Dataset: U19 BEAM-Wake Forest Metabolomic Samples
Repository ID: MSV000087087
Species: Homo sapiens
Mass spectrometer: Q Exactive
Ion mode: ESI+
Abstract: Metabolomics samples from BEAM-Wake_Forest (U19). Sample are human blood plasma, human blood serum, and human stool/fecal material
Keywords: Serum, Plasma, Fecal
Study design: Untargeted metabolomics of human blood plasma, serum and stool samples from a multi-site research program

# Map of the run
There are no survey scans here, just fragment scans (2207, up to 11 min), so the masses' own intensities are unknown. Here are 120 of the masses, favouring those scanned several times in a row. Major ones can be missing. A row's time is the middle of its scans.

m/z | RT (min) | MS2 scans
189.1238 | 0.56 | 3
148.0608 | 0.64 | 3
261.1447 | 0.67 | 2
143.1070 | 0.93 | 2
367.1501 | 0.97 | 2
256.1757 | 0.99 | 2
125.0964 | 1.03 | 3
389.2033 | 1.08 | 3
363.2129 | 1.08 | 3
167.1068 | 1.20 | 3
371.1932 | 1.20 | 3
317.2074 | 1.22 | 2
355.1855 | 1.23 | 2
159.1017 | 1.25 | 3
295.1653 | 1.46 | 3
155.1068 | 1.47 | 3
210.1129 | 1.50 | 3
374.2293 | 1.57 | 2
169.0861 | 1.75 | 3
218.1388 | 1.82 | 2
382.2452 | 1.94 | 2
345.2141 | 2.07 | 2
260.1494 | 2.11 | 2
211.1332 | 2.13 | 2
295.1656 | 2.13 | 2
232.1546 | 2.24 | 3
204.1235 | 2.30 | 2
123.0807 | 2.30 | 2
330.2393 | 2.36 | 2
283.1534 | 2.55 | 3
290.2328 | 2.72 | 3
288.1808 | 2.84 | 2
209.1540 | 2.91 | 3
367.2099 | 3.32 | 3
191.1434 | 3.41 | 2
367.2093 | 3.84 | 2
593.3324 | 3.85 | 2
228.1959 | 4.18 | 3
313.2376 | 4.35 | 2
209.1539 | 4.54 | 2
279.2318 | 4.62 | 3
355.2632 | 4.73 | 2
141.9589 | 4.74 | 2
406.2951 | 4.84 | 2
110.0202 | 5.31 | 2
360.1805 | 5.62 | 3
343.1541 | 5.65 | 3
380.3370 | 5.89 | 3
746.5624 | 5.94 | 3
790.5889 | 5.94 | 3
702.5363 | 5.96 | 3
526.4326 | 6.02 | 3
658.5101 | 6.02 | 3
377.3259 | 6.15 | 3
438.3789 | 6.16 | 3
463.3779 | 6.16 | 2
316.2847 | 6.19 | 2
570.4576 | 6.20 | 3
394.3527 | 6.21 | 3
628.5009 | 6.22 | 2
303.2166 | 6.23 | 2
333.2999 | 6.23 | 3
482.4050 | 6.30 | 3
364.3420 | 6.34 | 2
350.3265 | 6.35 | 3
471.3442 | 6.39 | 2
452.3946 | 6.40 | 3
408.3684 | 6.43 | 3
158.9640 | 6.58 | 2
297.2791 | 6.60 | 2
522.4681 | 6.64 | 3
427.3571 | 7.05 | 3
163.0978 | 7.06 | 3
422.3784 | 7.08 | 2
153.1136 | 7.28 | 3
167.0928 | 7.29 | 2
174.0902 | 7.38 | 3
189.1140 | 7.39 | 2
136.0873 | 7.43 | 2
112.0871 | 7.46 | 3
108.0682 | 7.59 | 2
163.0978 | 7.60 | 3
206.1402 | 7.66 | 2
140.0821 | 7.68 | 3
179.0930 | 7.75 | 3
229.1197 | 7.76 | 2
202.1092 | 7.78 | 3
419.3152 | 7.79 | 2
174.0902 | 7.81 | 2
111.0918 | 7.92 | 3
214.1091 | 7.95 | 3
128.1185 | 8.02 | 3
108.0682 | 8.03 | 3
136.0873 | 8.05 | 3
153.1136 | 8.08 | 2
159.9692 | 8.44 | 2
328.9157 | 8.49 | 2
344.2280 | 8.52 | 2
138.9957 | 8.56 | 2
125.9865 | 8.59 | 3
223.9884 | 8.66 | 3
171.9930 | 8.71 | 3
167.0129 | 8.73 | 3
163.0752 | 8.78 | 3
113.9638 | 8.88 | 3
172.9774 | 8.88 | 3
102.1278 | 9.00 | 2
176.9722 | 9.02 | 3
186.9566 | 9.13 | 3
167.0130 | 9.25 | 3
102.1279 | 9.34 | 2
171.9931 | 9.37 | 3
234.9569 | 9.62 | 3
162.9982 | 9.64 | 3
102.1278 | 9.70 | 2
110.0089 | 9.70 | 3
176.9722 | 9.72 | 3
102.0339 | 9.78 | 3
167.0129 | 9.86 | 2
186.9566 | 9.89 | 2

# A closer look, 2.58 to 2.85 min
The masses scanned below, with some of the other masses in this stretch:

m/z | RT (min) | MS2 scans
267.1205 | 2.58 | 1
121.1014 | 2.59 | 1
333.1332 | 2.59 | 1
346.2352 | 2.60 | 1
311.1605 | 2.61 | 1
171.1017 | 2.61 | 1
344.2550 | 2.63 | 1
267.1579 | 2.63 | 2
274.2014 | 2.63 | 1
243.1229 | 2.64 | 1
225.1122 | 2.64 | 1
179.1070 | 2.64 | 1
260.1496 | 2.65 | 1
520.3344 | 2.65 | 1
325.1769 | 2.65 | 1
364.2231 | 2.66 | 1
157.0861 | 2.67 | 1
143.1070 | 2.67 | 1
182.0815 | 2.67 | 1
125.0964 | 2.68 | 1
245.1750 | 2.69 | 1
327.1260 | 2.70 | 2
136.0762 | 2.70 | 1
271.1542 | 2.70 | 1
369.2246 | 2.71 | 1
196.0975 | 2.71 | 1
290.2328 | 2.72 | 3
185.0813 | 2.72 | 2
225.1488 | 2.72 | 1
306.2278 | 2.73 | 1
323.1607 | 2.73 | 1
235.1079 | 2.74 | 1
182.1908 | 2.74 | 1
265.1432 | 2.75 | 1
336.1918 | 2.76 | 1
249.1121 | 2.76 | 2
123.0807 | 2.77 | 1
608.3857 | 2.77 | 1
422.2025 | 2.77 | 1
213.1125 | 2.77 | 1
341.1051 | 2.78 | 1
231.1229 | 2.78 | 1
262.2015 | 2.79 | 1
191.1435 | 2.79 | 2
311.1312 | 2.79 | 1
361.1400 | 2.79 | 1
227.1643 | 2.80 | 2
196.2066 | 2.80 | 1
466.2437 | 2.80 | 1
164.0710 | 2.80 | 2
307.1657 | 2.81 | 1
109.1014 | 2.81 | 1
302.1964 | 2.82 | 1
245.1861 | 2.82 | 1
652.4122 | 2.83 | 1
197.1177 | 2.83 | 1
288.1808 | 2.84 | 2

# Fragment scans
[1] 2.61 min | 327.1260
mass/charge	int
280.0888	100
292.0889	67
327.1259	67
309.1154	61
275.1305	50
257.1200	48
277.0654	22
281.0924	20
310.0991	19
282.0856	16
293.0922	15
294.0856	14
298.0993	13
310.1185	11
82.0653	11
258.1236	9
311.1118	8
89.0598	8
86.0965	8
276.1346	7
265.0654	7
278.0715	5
[M+H]+ of C19H19ClN2O; a weak lead is OC1Cc2cccnc2C(=C2CCNCC2)c2ccc(Cl)cc21 or something close to it. Likely class: Benzazepines.
Candidates for C19H19ClN2O [M+H]+, with the chance of each: OC1Cc2cccnc2C(=C2CCNCC2)c2ccc(Cl)cc21 (0.11) | OC1Cc2cc(Cl)ccc2C(=C2CCNCC2)c2ncccc21 (0.09) | [O-][n+]1cccc2c1C(=C1CCNCC1)c1ccc(Cl)cc1CC2 (0.04) | OC1(C2CCNCC2)c2ccc(Cl)cc2C=Cc2cccnc21 (0.03) | other (0.73)
Peak formulas, by exact mass: m/z 82.0653 C5H8N+ | m/z 86.0965 C5H12N+ | m/z 257.1200 C19H15N+• | m/z 277.0654 C18H12ClN+• | m/z 280.0888 C18H15ClN+ loss of CH5NO | m/z 292.0889 C19H15ClN+ loss of H2O + NH3 | m/z 298.0993 C18H17ClNO+ loss of CH3N | m/z 309.1154 C19H18ClN2+ loss of H2O | m/z 310.0991 C19H17ClNO+ loss of NH3 | m/z 327.1259 C19H20ClN2O+ (precursor)

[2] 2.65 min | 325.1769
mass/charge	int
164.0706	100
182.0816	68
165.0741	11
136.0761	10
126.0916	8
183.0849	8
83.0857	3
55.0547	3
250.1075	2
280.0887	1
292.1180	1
Small ions: 136.0761 C8H10NO+, 126.0916 C7H12NO+. Tentative formulas, best first: C16H25N2O5+, score 0.21. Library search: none.

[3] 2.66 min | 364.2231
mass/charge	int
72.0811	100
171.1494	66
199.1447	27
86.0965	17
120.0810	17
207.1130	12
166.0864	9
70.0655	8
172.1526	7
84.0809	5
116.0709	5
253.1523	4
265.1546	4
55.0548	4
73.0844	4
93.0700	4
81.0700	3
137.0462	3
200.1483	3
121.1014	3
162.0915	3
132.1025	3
[M+H]+ of C19H29N3O4; probably Val-Val-Phe, CC(C)C(N)C(=O)NC(C(=O)NC(Cc1ccccc1)C(=O)O)C(C)C or a near isomer. Likely class: Polypeptides.
Peak formulas, by exact mass: m/z 70.0655 C4H8N+ | m/z 72.0811 C4H10N+ | m/z 84.0809 C5H10N+ | m/z 86.0965 C5H12N+ | m/z 116.0709 C5H10NO2+ | m/z 120.0810 C8H10N+ | m/z 166.0864 C9H12NO2+ loss of C10H18N2O2 | m/z 171.1494 C9H19N2O+ loss of C10H11NO3 | m/z 199.1447 C10H19N2O2+ loss of C9H11NO2 | m/z 207.1130 C11H15N2O2+ loss of C8H15NO2

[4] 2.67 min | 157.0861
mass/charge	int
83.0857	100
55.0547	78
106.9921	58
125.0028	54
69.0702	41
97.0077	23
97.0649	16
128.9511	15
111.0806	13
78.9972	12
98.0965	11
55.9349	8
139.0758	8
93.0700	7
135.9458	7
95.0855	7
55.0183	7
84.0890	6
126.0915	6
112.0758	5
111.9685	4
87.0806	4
Likely formula C8H12O3 ([M+H]+, ion C8H13O3+).
Candidates, with the chance of each: Suberic acid, O=C(O)CCCCCCC(=O)O as [M+H-H2O]+ (0.19) | 4,4-dimethyloxepane-2,7-dione, CC1(C)CCC(=O)OC(=O)C1 as [M+H]+ (0.06) | 3-ethyl-3-methyloxane-2,6-dione, CCC1(C)CCC(=O)OC1=O as [M+H]+ (0.05) | 3,3-dimethyloxepane-2,7-dione, CC1(C)CCCC(=O)OC1=O as [M+H]+ (0.04) | oxonane-2,9-dione, O=C1CCCCCCC(=O)O1 as [M+H]+ (0.04) | other (0.62)
Peak formulas, by exact mass: m/z 55.0183 C3H3O+ loss of C5H10O2 | m/z 55.0547 C4H7+ loss of C4H6O3 | m/z 69.0702 C5H9+ loss of C3H4O3 | m/z 83.0857 C6H11+ loss of C2H2O3 | m/z 87.0806 C5H11O+ loss of C3H2O2 | m/z 93.0700 C7H9+ loss of CH2O2 + H2O | m/z 95.0855 C7H11+ loss of CH2O3 | m/z 97.0649 C6H9O+ loss of C2H4O2 | m/z 111.0806 C7H11O+ loss of CH2O2 | m/z 139.0758 C8H11O2+ loss of H2O

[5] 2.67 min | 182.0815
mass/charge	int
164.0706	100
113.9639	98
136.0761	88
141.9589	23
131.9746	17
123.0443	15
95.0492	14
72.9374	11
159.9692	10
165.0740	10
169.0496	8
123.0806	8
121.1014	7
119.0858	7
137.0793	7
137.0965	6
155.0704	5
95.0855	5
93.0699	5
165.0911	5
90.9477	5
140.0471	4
Likely formula C9H11NO3 ([M+H]+, ion C9H12NO3+).
Peak formulas, by exact mass: m/z 93.0699 C7H9+ loss of C2H3NO3 | m/z 95.0492 C6H7O+ loss of C3H5NO2 | m/z 95.0855 C7H11+ loss of C2HNO3 | m/z 123.0443 C7H7O2+ loss of C2H5NO | m/z 123.0806 C8H11O+ loss of CHNO2 | m/z 136.0761 C8H10NO+ loss of CH2O2 | m/z 155.0704 C8H11O3+ loss of HCN | m/z 164.0706 C9H10NO2+ loss of H2O

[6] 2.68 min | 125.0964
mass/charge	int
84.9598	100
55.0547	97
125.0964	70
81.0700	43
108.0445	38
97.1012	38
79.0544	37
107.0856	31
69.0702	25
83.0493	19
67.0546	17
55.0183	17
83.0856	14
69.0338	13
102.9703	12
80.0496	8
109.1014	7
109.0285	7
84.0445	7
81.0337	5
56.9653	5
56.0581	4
Likely formula C8H12O ([M+H]+, ion C8H13O+).
Peak formulas, by exact mass: m/z 55.0183 C3H3O+ loss of C5H10 | m/z 55.0547 C4H7+ loss of C4H6O | m/z 67.0546 C5H7+ loss of C3H6O | m/z 69.0338 C4H5O+ loss of C4H8 | m/z 69.0702 C5H9+ loss of C3H4O | m/z 79.0544 C6H7+ loss of C2H6O | m/z 81.0337 C5H5O+ loss of C3H8 | m/z 81.0700 C6H9+ loss of C2H4O | m/z 83.0493 C5H7O+ loss of C3H6 | m/z 83.0856 C6H11+ loss of C2H2O | m/z 97.1012 C7H13+ loss of CO | m/z 107.0856 C8H11+ loss of H2O | m/z 125.0964 C8H13O+ (precursor)

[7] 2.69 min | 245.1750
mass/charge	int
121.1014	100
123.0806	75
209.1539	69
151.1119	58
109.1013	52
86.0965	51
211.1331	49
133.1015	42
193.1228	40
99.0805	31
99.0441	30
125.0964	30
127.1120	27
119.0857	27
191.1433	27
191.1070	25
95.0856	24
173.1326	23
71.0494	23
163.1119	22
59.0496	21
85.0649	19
Precursor loses 2 H2O to 209.1539, 3 H2O to 191.1433. Small ions: 127.1120 C8H15O+, 125.0964 C8H13O+, 109.1013 C8H13+, 99.0805 C6H11O+, 99.0441 C5H7O2+, 95.0856 C7H11+, 86.0965 C5H12N+, 85.0649 C5H9O+, 71.0494 C4H7O+, 59.0496 C3H7O+. Often a marker: 86.0965 (leucine or isoleucine immonium); isomers are possible. Formula: undetermined. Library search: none.

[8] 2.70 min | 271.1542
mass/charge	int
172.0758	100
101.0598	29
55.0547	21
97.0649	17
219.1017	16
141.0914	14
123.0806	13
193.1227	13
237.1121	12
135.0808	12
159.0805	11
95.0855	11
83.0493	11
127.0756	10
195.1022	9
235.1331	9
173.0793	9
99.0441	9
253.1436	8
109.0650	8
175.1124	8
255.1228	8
Tentative composition C14H23O5+.
Peak formulas, by exact mass: m/z 55.0547 C4H7+ | m/z 83.0493 C5H7O+ loss of C9H16O4 | m/z 95.0855 C7H11+ loss of C7H12O5 | m/z 97.0649 C6H9O+ loss of C8H14O4 | m/z 99.0441 C5H7O2+ loss of C9H16O3 | m/z 101.0598 C5H9O2+ loss of C9H14O3 | m/z 109.0650 C7H9O+ loss of C7H14O4 | m/z 123.0806 C8H11O+ loss of C6H12O4 | m/z 127.0756 C7H11O2+ loss of C7H12O3 | m/z 135.0808 C9H11O+ loss of C5H12O4 | m/z 141.0914 C8H13O2+ loss of C6H10O3 | m/z 159.0805 C11H11O+ | m/z 175.1124 C12H15O+ | m/z 193.1227 C12H17O2+ loss of C2H6O3 | m/z 195.1022 C11H15O3+ loss of C3H8O2 | m/z 219.1017 C13H15O3+ | m/z 235.1331 C14H19O3+ loss of 2 H2O | m/z 237.1121 C13H17O4+ | m/z 253.1436 C14H21O4+ loss of H2O | m/z 255.1228 C13H19O5+ loss of CH4

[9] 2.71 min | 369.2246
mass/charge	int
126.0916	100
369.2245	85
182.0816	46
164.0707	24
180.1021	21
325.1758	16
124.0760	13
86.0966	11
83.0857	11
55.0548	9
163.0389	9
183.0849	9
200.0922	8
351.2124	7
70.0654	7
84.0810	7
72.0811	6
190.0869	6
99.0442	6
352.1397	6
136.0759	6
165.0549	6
Small ions: 136.0759 C8H10NO+, 126.0916 C7H12NO+, 124.0760 C7H10NO+, 99.0442 C5H7O2+, 86.0966 C5H12N+, 84.0810 C5H10N+, 83.0857 C6H11+, 72.0811 C4H10N+, 70.0654 C4H8N+, 55.0548 C4H7+. Formula: undetermined. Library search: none.

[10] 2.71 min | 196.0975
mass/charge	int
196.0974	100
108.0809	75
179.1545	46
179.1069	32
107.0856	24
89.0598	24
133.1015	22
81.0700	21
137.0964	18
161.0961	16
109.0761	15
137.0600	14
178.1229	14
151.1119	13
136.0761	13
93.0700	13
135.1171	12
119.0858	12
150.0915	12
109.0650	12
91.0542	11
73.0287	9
Likely formula C10H13NO3 ([M+H]+, ion C10H14NO3+).
Peak formulas, by exact mass: m/z 73.0287 C3H5O2+ loss of C7H9NO | m/z 81.0700 C6H9+ loss of C4H5NO3 | m/z 89.0598 C4H9O2+ loss of C6H5NO | m/z 91.0542 C7H7+ loss of C3H7NO3 | m/z 93.0700 C7H9+ loss of C3H5NO3 | m/z 107.0856 C8H11+ loss of C2H3NO3 | m/z 108.0809 C7H10N+ loss of C3H4O3 | m/z 109.0650 C7H9O+ loss of C3H5NO2 | m/z 119.0858 C9H11+ loss of CH3NO3 | m/z 136.0761 C8H10NO+ loss of C2H4O2 | m/z 137.0600 C8H9O2+ loss of C2H5NO | m/z 137.0964 C9H13O+ loss of CHNO2 | m/z 150.0915 C9H12NO+ loss of CH2O2 | m/z 196.0974 C10H14NO3+ (precursor)

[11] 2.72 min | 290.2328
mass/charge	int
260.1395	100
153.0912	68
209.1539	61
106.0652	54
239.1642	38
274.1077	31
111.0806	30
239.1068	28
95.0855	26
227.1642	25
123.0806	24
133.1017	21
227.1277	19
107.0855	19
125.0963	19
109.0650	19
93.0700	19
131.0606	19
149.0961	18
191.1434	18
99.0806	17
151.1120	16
Tentative composition C15H32NO4+. A better scan would help confirm this.
Peak formulas, by exact mass: m/z 93.0700 C7H9+ | m/z 95.0855 C7H11+ | m/z 99.0806 C6H11O+ loss of C9H21NO3 | m/z 107.0855 C8H11+ | m/z 109.0650 C7H9O+ | m/z 111.0806 C7H11O+ | m/z 123.0806 C8H11O+ | m/z 125.0963 C8H13O+ | m/z 133.1017 C10H13+ | m/z 149.0961 C10H13O+ | m/z 151.1120 C10H15O+ | m/z 153.0912 C9H13O2+ | m/z 191.1434 C13H19O+ | m/z 209.1539 C13H21O2+ | m/z 227.1642 C13H23O3+

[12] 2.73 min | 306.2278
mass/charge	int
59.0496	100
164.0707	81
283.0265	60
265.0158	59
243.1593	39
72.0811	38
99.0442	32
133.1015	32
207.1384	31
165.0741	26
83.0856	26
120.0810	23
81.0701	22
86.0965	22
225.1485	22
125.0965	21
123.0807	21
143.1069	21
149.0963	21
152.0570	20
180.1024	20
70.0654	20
Composition C15H32NO5+; not identified further. A better scan would help confirm this.
Peak formulas, by exact mass: m/z 59.0496 C3H7O+ | m/z 81.0701 C6H9+ | m/z 83.0856 C6H11+ | m/z 99.0442 C5H7O2+ | m/z 123.0807 C8H11O+ | m/z 125.0965 C8H13O+ | m/z 133.1015 C10H13+ | m/z 143.1069 C8H15O2+ loss of C7H17NO3 | m/z 149.0963 C10H13O+ | m/z 207.1384 C13H19O2+ | m/z 225.1485 C13H21O3+ | m/z 243.1593 C13H23O4+

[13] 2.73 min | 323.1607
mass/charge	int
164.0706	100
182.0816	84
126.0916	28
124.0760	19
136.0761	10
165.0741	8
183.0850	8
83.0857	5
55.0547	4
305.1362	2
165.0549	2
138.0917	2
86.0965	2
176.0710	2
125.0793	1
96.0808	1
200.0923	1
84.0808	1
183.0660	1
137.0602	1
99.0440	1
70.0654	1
Tentative composition C16H23N2O5+.
Peak formulas, by exact mass: m/z 83.0857 C6H11+ | m/z 124.0760 C7H10NO+ loss of C9H13NO4 | m/z 126.0916 C7H12NO+ loss of C9H11NO4 | m/z 136.0761 C8H10NO+ loss of C8H13NO4 | m/z 164.0706 C9H10NO2+ loss of C7H13NO3 | m/z 182.0816 C9H12NO3+ loss of C7H11NO2

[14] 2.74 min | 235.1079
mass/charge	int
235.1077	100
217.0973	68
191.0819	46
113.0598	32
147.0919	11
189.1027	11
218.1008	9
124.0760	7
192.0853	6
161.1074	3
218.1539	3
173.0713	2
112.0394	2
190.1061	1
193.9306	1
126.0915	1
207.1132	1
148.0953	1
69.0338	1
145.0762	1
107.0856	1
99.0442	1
[M+H]+ of C12H14N2O3; best candidate, uncertain: 4-(2-hydroxyethyl)-6,7-dimethyl-1H-quinoxaline-2,3-dione, Cc1cc2[nH]c(=O)c(=O)n(CCO)c2cc1C.
Candidates for C12H14N2O3 [M+H]+, with the chance of each: 4-(2-hydroxyethyl)-6,7-dimethyl-1H-quinoxaline-2,3-dione, Cc1cc2[nH]c(=O)c(=O)n(CCO)c2cc1C (0.54) | other (0.46)
Peak formulas, by exact mass: m/z 113.0598 C6H9O2+ loss of C6H6N2O | m/z 124.0760 C7H10NO+ loss of C5H5NO2 | m/z 147.0919 C9H11N2+ loss of C3H4O3 | m/z 161.1074 C10H13N2+ loss of C2H2O3 | m/z 189.1027 C11H13N2O+ loss of CH2O2 | m/z 191.0819 C10H11N2O2+ loss of C2H4O | m/z 217.0973 C12H13N2O2+ loss of H2O | m/z 235.1077 C12H15N2O3+ (precursor)

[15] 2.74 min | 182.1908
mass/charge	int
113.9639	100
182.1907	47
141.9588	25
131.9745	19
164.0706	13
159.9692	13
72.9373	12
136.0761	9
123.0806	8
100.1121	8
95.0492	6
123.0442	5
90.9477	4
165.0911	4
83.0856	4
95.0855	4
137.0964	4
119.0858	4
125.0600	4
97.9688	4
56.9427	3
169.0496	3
Tentative composition C12H24N+. Some main peaks are unassigned, so the spectrum may be mixed.

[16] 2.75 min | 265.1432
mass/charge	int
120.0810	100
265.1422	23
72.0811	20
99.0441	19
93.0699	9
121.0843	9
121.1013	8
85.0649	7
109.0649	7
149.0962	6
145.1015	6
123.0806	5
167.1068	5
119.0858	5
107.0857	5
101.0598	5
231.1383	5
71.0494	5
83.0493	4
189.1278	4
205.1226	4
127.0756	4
Small ions: 149.0962 C10H13O+, 145.1015 C11H13+, 123.0806 C8H11O+, 121.1013 C9H13+, 120.0810 C8H10N+, 119.0858 C9H11+, 109.0649 C7H9O+, 107.0857 C8H11+, 101.0598 C5H9O2+, 99.0441 C5H7O2+, 93.0699 C7H9+, 85.0649 C5H9O+, 72.0811 C4H10N+. Often a marker: 120.0810 (phenylalanine immonium); isomers are possible. Formula: undetermined. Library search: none.

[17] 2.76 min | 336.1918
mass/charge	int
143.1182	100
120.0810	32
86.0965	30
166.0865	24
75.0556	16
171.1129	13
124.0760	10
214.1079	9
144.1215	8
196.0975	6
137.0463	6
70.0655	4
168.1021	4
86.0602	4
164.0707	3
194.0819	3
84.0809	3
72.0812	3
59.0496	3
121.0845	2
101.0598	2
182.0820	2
Likely formula C17H25N3O4 ([M+H]+, ion C17H26N3O4+).
Candidates for C17H25N3O4 [M+H]+, with the chance of each: Gly-Ile-Phe, CCC(C)C(NC(=O)CN)C(=O)NC(Cc1ccccc1)C(=O)O (0.49) | Gly-Leu-Phe, CC(C)CC(NC(=O)CN)C(=O)NC(Cc1ccccc1)C(=O)O (0.25) | other (0.26)
Peak formulas, by exact mass: m/z 75.0556 C2H7N2O+ | m/z 86.0965 C5H12N+ | m/z 120.0810 C8H10N+ | m/z 124.0760 C7H10NO+ | m/z 143.1182 C7H15N2O+ loss of C10H11NO3 | m/z 166.0865 C9H12NO2+ loss of C8H14N2O2 | m/z 171.1129 C8H15N2O2+ loss of C9H11NO2 | m/z 196.0975 C10H14NO3+ loss of C7H12N2O | m/z 214.1079 C10H16NO4+ loss of C7H10N2

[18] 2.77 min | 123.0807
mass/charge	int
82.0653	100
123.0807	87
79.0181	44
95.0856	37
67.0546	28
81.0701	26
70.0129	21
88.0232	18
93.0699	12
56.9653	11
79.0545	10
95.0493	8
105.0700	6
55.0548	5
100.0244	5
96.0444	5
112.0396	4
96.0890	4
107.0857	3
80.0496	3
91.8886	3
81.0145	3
Likely formula C8H10O ([M+H]+, ion C8H11O+).

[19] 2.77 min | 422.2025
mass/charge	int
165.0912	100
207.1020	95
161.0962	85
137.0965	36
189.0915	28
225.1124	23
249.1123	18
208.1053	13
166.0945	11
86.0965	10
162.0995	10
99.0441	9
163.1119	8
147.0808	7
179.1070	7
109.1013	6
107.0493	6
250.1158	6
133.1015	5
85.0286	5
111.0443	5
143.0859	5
Likely formula C18H28O10 ([M+NH4]+, ion C18H32NO10+).
Peak formulas, by exact mass: m/z 85.0286 C4H5O2+ | m/z 99.0441 C5H7O2+ | m/z 107.0493 C7H7O+ | m/z 109.1013 C8H13+ | m/z 111.0443 C6H7O2+ | m/z 133.1015 C10H13+ | m/z 137.0965 C9H13O+ | m/z 143.0859 C11H11+ | m/z 147.0808 C10H11O+ | m/z 161.0962 C11H13O+ | m/z 163.1119 C11H15O+ | m/z 165.0912 C10H13O2+ | m/z 179.1070 C11H15O2+ | m/z 189.0915 C12H13O2+ | m/z 207.1020 C12H15O3+ | m/z 225.1124 C12H17O4+ loss of C6H15NO6

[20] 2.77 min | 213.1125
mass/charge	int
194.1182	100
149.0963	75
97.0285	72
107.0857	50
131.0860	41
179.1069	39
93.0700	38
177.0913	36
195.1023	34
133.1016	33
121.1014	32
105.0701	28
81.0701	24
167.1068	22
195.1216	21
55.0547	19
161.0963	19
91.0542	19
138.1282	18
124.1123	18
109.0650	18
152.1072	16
Likely formula C11H16O4 ([M+H]+, ion C11H17O4+).
Peak formulas, by exact mass: m/z 55.0547 C4H7+ loss of C7H10O4 | m/z 81.0701 C6H9+ loss of C5H8O4 | m/z 91.0542 C7H7+ loss of C4H10O4 | m/z 93.0700 C7H9+ loss of C4H8O4 | m/z 97.0285 C5H5O2+ loss of C6H12O2 | m/z 105.0701 C8H9+ loss of C3H8O4 | m/z 107.0857 C8H11+ loss of C3H6O4 | m/z 109.0650 C7H9O+ loss of C4H8O3 | m/z 121.1014 C9H13+ loss of C2H4O4 | m/z 131.0860 C10H11+ | m/z 133.1016 C10H13+ loss of CH4O4 | m/z 149.0963 C10H13O+ loss of CH2O2 + H2O | m/z 167.1068 C10H15O2+ loss of CH2O2 | m/z 177.0913 C11H13O2+ loss of 2 H2O | m/z 195.1023 C11H15O3+ loss of H2O

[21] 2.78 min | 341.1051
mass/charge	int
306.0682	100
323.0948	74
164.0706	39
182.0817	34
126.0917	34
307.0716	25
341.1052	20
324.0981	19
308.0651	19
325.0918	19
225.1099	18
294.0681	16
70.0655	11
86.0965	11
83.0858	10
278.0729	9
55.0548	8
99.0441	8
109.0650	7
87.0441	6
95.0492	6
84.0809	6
Likely formula C19H17ClN2O2 ([M+H]+, ion C19H18ClN2O2+).
Peak formulas, by exact mass: m/z 55.0548 C4H7+ | m/z 70.0655 C4H8N+ | m/z 83.0858 C6H11+ | m/z 84.0809 C5H10N+ | m/z 86.0965 C5H12N+ | m/z 87.0441 C4H7O2+ | m/z 95.0492 C6H7O+ | m/z 99.0441 C5H7O2+ | m/z 109.0650 C7H9O+ | m/z 126.0917 C7H12NO+ | m/z 164.0706 C9H10NO2+ loss of C10H8ClN | m/z 278.0729 C18H13ClN+ loss of CH5NO2 | m/z 294.0681 C18H13ClNO+ loss of CH5NO | m/z 306.0682 C19H13ClNO+ loss of H2O + NH3 | m/z 323.0948 C19H16ClN2O+ loss of H2O | m/z 341.1052 C19H18ClN2O2+ (precursor)

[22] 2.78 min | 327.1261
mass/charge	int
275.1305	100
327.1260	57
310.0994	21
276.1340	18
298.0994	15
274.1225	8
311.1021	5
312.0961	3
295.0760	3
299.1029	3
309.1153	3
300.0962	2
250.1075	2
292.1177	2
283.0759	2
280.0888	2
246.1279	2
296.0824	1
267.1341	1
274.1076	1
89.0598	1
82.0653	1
Likely formula C19H19ClN2O ([M+H]+, ion C19H20ClN2O+).

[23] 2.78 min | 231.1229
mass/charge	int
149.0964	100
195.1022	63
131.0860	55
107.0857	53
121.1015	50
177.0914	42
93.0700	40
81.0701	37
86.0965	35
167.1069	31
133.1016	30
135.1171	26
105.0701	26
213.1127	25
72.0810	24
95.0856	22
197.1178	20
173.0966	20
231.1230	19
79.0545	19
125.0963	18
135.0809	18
Precursor loses H2O to 213.1127, 2 H2O to 195.1022, 3 H2O to 177.0914, CH2O2 + H2O to 167.1069. Small ions: 125.0963 C8H13O+, 121.1015 C9H13+, 107.0857 C8H11+, 95.0856 C7H11+, 93.0700 C7H9+, 86.0965 C5H12N+, 81.0701 C6H9+, 79.0545 C6H7+, 72.0810 C4H10N+. Often a marker: 86.0965 (leucine or isoleucine immonium); isomers are possible. Formula: undetermined. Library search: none.

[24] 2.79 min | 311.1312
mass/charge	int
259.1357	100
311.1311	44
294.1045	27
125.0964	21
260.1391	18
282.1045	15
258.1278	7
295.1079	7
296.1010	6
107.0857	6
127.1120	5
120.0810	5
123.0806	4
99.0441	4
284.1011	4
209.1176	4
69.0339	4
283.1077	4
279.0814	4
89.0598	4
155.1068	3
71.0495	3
[M+H]+ of C19H19ClN2: Desloratadine, Clc1ccc2c(c1)CCc1cccnc1C2=C1CCNCC1, or an isomer much like it.
Candidates for C19H19ClN2 [M+H]+, with the chance of each: Desloratadine, Clc1ccc2c(c1)CCc1cccnc1C2=C1CCNCC1 (0.45) | Clc1ccc2c(n1)C(=C1CCNCC1)c1ccccc1CC2 (0.10) | Clc1ccc2c(c1)CC(=C1CCNCC1)c1ncccc1C2 (0.06) | Clc1ccnc2c1CCc1ccccc1C2=C1CCNCC1 (0.04) | Clc1ccc2c(c1)CCc1ccncc1C2=C1CCNCC1 (0.04) | other (0.31)
Peak formulas, by exact mass: m/z 107.0857 C8H11+ | m/z 120.0810 C8H10N+ loss of C11H10ClN | m/z 259.1357 C19H17N+• | m/z 282.1045 C18H17ClN+ loss of CH3N | m/z 294.1045 C19H17ClN+ loss of NH3 | m/z 311.1311 C19H20ClN2+ (precursor)

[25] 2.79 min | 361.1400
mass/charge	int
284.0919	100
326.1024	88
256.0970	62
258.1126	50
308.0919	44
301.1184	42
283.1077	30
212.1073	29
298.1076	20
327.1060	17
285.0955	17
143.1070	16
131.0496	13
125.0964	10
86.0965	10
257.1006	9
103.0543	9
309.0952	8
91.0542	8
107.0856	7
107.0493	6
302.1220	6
Precursor loses H2O + NH3 to 326.1024, C2H4O2 to 301.1184. Small ions: 143.1070 C8H15O2+, 125.0964 C8H13O+, 107.0856 C8H11+, 107.0493 C7H7O+, 103.0543 C8H7+, 91.0542 C7H7+, 86.0965 C5H12N+. Tentative formulas, best first: C18H21N2O6+, score 0.38. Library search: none.

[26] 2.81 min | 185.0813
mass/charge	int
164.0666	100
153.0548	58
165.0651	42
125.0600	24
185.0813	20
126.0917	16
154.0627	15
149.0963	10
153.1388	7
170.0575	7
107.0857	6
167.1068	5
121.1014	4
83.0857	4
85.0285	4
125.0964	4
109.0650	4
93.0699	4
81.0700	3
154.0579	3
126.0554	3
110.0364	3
Tentative composition C9H13O4+. A better scan would help confirm this. Some main peaks are unassigned, so the spectrum may be mixed.

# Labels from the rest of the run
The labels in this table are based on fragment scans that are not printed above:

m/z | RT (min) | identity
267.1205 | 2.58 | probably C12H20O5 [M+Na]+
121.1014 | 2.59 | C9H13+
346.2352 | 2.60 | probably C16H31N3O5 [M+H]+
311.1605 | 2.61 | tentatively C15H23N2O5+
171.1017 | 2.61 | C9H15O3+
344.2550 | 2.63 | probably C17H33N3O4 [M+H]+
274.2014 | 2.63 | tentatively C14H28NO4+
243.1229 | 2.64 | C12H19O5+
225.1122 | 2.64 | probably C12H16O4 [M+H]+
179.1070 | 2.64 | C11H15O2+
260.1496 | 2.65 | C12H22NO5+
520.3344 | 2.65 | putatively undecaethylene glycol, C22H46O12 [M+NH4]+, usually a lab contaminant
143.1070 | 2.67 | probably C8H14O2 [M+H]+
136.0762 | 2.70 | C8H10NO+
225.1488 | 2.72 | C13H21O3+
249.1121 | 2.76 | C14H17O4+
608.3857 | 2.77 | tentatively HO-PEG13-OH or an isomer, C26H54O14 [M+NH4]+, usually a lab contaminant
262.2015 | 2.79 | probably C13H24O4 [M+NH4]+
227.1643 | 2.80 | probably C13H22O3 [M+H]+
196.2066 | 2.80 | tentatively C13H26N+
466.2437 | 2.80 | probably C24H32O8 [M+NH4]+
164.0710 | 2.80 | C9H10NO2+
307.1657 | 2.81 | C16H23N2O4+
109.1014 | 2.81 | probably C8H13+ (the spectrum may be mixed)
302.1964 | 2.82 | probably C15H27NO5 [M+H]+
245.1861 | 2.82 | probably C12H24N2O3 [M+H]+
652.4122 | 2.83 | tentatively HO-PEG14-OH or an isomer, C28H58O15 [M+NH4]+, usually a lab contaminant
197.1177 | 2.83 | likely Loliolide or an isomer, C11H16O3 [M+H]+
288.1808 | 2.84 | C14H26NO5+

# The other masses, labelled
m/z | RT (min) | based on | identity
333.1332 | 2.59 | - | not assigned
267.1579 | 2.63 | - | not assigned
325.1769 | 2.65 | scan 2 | not assigned
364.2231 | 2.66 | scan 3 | likely Val-Val-Phe or an isomer, C19H29N3O4 [M+H]+
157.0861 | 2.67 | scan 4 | probably C8H12O3 [M+H]+
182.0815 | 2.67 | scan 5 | probably C9H11NO3 [M+H]+
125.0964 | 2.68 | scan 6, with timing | probably [M+H-H2O]+ of the molecule that gives 143.1070 (C8H14O2)
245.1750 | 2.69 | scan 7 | not assigned
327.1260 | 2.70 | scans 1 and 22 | tentatively OC1Cc2cccnc2C(=C2CCNCC2)c2ccc(Cl)cc21 or an isomer, C19H19ClN2O [M+H]+
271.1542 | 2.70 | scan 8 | tentatively C14H23O5+
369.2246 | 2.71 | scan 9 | not assigned
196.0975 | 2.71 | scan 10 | probably C10H13NO3 [M+H]+
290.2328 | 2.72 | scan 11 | tentatively C15H32NO4+
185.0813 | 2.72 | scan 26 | tentatively C9H13O4+ (the spectrum may be mixed)
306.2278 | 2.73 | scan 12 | probably C15H32NO5+
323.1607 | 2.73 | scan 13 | tentatively C16H23N2O5+
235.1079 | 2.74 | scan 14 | tentatively 4-(2-hydroxyethyl)-6,7-dimethyl-1H-quinoxaline-2,3-dione, C12H14N2O3 [M+H]+
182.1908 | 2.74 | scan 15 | tentatively C12H24N+ (the spectrum may be mixed)
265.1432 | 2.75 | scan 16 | not assigned
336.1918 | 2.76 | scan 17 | probably C17H25N3O4 [M+H]+
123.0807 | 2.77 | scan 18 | probably C8H10O [M+H]+
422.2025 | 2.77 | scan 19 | probably C18H28O10 [M+NH4]+
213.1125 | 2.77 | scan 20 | probably C11H16O4 [M+H]+
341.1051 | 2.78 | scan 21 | probably C19H17ClN2O2 [M+H]+
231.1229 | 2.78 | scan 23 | not assigned
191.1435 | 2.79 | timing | probably [M+H-2H2O]+ of the molecule that gives 227.1643 (C13H22O3)
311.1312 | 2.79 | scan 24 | Desloratadine or an isomer, C19H19ClN2 [M+H]+
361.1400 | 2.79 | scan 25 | not assigned

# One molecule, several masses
- At 2.67 min, 2 masses probably come from one molecule, C8H14O2: 143.1070 [M+H]+ and 125.0964 [M+H-H2O]+.
- At 2.80 min, 2 masses probably come from one molecule, C13H22O3: 227.1643 [M+H]+ and 191.1435 [M+H-2H2O]+.